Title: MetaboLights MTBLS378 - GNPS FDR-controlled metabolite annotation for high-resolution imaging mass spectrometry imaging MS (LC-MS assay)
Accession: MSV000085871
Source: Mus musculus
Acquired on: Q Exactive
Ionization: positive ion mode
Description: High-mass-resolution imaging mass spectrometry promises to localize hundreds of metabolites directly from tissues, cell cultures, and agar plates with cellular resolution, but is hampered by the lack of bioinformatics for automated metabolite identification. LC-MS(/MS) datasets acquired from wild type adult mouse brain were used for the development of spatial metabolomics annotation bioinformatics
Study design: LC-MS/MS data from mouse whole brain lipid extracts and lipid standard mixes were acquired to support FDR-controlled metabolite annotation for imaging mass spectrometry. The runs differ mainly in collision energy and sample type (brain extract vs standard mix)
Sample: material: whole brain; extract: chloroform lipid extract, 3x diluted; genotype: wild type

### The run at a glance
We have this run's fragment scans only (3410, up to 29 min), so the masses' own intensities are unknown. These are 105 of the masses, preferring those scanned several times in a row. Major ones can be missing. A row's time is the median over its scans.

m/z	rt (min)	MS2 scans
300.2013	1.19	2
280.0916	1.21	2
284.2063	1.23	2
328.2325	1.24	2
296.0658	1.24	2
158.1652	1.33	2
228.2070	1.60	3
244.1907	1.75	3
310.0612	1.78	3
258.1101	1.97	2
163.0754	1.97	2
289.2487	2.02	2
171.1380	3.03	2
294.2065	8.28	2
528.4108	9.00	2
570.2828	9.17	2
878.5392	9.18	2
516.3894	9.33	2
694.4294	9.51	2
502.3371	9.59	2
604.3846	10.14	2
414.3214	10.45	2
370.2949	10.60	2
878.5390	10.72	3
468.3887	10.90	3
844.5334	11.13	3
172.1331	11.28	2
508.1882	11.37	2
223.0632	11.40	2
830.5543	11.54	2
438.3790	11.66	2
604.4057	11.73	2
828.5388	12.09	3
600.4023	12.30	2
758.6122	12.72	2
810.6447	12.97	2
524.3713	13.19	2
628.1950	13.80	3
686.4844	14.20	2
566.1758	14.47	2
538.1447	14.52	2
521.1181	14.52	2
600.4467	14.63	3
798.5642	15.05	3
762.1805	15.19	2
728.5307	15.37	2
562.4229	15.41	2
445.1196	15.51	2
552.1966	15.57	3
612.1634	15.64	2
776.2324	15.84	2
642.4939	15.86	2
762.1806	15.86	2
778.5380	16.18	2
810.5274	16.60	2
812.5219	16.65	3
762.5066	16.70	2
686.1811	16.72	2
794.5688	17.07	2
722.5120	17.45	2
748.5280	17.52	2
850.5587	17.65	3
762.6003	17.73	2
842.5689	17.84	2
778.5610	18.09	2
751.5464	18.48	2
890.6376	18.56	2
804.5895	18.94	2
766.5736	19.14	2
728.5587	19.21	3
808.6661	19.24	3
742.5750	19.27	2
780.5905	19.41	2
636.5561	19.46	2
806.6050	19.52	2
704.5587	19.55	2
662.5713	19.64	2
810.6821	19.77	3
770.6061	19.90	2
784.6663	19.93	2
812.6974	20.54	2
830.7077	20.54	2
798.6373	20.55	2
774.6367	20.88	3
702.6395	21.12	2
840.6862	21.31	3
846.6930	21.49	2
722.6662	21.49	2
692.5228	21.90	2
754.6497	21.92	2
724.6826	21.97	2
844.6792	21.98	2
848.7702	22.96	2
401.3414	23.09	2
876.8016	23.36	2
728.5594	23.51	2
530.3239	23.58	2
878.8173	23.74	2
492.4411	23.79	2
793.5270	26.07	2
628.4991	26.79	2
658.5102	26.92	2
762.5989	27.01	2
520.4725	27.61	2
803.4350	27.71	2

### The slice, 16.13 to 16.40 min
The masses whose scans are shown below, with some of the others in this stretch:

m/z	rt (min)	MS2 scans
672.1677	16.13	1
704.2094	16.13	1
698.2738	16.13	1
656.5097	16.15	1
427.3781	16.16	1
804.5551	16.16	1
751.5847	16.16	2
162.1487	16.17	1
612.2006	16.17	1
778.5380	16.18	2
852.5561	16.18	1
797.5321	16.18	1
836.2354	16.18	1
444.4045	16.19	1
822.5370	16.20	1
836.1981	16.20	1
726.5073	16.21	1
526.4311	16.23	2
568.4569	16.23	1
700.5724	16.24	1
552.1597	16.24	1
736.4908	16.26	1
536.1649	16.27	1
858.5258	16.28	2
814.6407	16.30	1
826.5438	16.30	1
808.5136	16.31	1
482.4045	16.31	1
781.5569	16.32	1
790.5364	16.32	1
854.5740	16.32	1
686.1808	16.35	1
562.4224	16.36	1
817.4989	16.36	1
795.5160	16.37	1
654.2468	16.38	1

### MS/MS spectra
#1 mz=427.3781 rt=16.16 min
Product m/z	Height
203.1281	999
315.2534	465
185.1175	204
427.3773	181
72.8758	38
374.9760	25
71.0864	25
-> Composition C26H51O4+; not identified further. Class: Fatty Acyls.
Assigned peaks:
m/z 427.3773 C26H51O4+ (precursor)
m/z 315.2534 C18H35O4+ loss of C8H16
m/z 203.1281 C10H19O4+
m/z 185.1175 C10H17O3+

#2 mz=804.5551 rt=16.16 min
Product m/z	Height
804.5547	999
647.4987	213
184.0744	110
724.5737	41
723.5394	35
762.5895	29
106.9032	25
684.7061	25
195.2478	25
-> [M+H]+ of PC 38:7, C46H78NO8P (rule-based lipid annotation).
Assigned peaks:
m/z 804.5547 C46H79NO8P+ (precursor)
m/z 723.5394 C42H76O7P+ loss of C4H3NO

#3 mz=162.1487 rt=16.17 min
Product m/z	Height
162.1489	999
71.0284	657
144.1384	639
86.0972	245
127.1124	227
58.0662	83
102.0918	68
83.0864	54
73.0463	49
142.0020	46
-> Composition C8H20NO2+; not identified further.
Assigned peaks:
m/z 162.1489 C8H20NO2+ (precursor)
m/z 144.1384 C8H18NO+ loss of H2O
m/z 127.1124 C8H15O+ loss of H2O + NH3
m/z 102.0918 C5H12NO+ loss of C3H8O
m/z 86.0972 C5H12N+ loss of C3H8O2
m/z 83.0864 C6H11+
m/z 58.0662 C3H8N+ loss of C5H12O2

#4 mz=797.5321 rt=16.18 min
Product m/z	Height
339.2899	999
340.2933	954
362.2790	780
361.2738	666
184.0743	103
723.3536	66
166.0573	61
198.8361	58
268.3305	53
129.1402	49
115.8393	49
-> Best ion formula, uncertain: C44H78O10P+.
Assigned peaks:
m/z 361.2738 C23H37O3+
m/z 339.2899 C21H39O3+

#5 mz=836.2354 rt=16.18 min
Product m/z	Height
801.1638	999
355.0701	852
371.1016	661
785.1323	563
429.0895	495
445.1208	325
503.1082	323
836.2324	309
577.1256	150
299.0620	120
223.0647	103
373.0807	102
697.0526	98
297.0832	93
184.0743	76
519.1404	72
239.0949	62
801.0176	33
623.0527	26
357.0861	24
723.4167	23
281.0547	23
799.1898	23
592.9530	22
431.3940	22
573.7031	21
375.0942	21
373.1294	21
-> Reads as siloxane background ion.

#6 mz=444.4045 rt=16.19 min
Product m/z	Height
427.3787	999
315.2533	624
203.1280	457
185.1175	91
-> Composition C26H54NO4+; not identified further. Class: Fatty Acyls.
Assigned peaks:
m/z 427.3787 C26H51O4+ loss of NH3
m/z 315.2533 C18H35O4+ loss of C8H19N
m/z 203.1280 C10H19O4+
m/z 185.1175 C10H17O3+

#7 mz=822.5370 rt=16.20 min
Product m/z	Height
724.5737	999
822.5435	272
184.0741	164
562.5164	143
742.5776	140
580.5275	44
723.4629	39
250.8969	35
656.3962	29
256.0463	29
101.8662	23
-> Tentatively the lipid SHexCer 36:2;O3 (C42H79NO12S, [M+H]+).
Assigned peaks:
m/z 822.5435 C42H80NO12S+ (precursor)
m/z 742.5776 C42H80NO9+ loss of SO3
m/z 724.5737 C42H78NO8+ loss of H2O4S
m/z 580.5275 C36H70NO4+

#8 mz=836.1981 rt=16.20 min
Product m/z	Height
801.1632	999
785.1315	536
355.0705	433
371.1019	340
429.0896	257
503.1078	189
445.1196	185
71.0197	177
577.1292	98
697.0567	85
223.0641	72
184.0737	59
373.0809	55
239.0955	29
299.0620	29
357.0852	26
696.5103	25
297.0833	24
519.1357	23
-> Reads as siloxane background ion. A better scan would help confirm this.

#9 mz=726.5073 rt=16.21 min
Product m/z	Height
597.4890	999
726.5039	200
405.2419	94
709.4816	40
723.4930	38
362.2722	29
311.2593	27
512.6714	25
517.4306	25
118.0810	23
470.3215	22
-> Best ion formula, uncertain: C40H73NO8P+. A better scan would help confirm this.
Assigned peaks:
m/z 726.5039 C40H73NO8P+ (precursor)
m/z 709.4816 C40H70O8P+ loss of NH3
m/z 405.2419 C20H38O6P+

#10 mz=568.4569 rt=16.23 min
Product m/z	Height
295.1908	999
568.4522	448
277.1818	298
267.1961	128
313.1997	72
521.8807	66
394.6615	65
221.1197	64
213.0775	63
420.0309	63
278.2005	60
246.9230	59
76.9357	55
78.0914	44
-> Likely formula C33H58O6 ([M+NH4]+, ion C33H62NO6+). A better scan would help confirm this.
Assigned peaks:
m/z 568.4522 C33H62NO6+ (precursor)
m/z 313.1997 C17H29O5+
m/z 295.1908 C17H27O4+
m/z 277.1818 C17H25O3+
m/z 267.1961 C16H27O3+
m/z 213.0775 C10H13O5+

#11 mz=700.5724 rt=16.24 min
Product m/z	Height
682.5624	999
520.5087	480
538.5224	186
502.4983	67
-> Probably HexCer 34:1;O2, C40H77NO8, as [M+H]+.
Assigned peaks:
m/z 682.5624 C40H76NO7+ loss of H2O
m/z 538.5224 C34H68NO3+ loss of C6H10O5
m/z 520.5087 C34H66NO2+ loss of C6H12O6
m/z 502.4983 C34H64NO+ loss of C6H14O7

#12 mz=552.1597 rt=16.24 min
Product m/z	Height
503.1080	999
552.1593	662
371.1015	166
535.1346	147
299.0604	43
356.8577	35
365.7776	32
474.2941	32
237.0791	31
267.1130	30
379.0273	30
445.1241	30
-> Reads as siloxane background ion. A better scan would help confirm this.

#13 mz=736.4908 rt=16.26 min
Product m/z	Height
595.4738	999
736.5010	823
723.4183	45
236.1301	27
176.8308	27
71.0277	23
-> Fragments are those of a phosphatidylethanolamine. Mass fits PE 36:6, C41H70NO8P, as [M+H]+.
Assigned peaks:
m/z 736.5010 C41H71NO8P+ (precursor)
m/z 595.4738 C39H63O4+ loss of C2H8NO4P

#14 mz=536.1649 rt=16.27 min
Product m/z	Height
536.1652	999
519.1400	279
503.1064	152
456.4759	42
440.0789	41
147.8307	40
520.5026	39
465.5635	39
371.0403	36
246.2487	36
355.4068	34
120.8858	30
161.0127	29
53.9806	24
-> Reads as siloxane background ion. A better scan would help confirm this.

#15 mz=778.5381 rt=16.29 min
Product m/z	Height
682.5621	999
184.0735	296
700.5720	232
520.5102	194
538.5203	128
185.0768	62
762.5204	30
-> Best ion formula, uncertain: C44H77NO8P+.

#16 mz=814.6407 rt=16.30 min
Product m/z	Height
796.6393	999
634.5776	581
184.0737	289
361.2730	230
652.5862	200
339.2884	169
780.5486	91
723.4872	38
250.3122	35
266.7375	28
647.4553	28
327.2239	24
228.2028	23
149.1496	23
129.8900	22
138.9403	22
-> Best ion formula, uncertain: C46H88NO10+. Class: Sphingolipids.
Assigned peaks:
m/z 652.5862 C40H78NO5+ loss of C6H10O5
m/z 634.5776 C40H76NO4+ loss of C6H12O6
m/z 361.2730 C23H37O3+
m/z 339.2884 C21H39O3+

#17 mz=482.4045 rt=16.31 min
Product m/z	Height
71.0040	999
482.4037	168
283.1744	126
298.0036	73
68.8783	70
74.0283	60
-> Best ion formula, uncertain: C25H56NO7+. A better scan would help confirm this. Much of the strong signal is not assigned to this ion.

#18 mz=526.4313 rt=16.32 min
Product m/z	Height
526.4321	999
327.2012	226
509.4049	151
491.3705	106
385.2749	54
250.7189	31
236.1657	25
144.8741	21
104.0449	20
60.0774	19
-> Likely formula C27H56O8 ([M+NH4]+, ion C27H60NO8+). A better scan would help confirm this.
Assigned peaks:
m/z 526.4321 C27H60NO8+ (precursor)
m/z 509.4049 C27H57O8+ loss of NH3
m/z 327.2012 C14H31O8+ loss of C13H29N
m/z 236.1657 C14H22NO2+
Possible structures for C27H56O8 [M+NH4]+ (probability):
CCCCCCCCCCCC(C)OCCOCCOCCOCCOCCOCCOCCO (in silico): 0.06
CCCCCCCCCCCCCOCCOCCOCCOCCOCCOCCOCCO: 0.05
other: 0.89

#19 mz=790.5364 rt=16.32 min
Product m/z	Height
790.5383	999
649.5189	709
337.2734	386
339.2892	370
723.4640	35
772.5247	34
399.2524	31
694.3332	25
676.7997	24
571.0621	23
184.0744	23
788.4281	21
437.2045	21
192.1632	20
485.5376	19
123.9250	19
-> Lipid: PE 40:7 (C45H76NO8P, [M+H]+).
Assigned peaks:
m/z 790.5383 C45H77NO8P+ (precursor)
m/z 772.5247 C45H75NO7P+ loss of H2O
m/z 339.2892 C21H39O3+
m/z 337.2734 C21H37O3+

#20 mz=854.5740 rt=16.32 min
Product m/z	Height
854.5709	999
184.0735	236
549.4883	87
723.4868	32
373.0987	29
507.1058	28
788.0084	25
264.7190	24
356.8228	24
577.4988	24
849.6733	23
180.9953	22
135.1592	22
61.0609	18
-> Lipid: PC 42:10 (C50H80NO8P, [M+H]+).
Assigned peaks:
m/z 854.5709 C50H81NO8P+ (precursor)
m/z 549.4883 C35H65O4+
m/z 184.0735 C5H15NO4P+

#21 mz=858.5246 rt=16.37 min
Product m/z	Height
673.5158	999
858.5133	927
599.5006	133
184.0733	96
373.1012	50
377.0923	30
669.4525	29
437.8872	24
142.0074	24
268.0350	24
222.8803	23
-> Composition C46H78NNaO10P+; not identified further. Another ion of the same compound would help confirm this.

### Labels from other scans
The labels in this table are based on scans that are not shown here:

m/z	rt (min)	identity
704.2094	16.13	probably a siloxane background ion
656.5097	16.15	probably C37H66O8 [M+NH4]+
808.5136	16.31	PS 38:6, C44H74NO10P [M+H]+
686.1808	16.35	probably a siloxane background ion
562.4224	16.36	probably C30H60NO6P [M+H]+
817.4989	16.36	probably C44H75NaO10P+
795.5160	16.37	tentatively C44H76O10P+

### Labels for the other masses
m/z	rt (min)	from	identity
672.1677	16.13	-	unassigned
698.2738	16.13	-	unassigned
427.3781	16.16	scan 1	C26H51O4+
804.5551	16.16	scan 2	PC 38:7, C46H78NO8P [M+H]+
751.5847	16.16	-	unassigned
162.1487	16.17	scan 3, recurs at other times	C8H20NO2+ (perhaps background, or a peak's tail)
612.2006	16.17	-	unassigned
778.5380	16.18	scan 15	tentatively C44H77NO8P+
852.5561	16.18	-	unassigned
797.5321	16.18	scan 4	tentatively C44H78O10P+
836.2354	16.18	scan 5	probably a siloxane background ion
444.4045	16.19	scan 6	C26H54NO4+
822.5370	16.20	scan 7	tentatively SHexCer 36:2;O3, C42H79NO12S [M+H]+
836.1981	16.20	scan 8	probably a siloxane background ion
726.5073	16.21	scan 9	tentatively C40H73NO8P+
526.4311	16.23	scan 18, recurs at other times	probably C27H56O8 [M+NH4]+ (perhaps background, or a peak's tail)
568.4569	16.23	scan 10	probably C33H58O6 [M+NH4]+
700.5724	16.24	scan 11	likely HexCer 34:1;O2, C40H77NO8 [M+H]+
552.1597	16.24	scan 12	probably a siloxane background ion
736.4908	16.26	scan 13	PE 36:6, C41H70NO8P [M+H]+
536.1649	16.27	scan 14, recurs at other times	probably a siloxane background ion (perhaps background, or a peak's tail)
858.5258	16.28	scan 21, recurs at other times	probably C46H78NNaO10P+ (perhaps background, or a peak's tail)
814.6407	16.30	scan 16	tentatively C46H88NO10+
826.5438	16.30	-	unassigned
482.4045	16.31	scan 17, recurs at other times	tentatively C25H56NO7+ (the spectrum may be mixed) (perhaps background, or a peak's tail)
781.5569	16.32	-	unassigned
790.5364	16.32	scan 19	PE 40:7, C45H76NO8P [M+H]+
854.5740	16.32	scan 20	PC 42:10, C50H80NO8P [M+H]+
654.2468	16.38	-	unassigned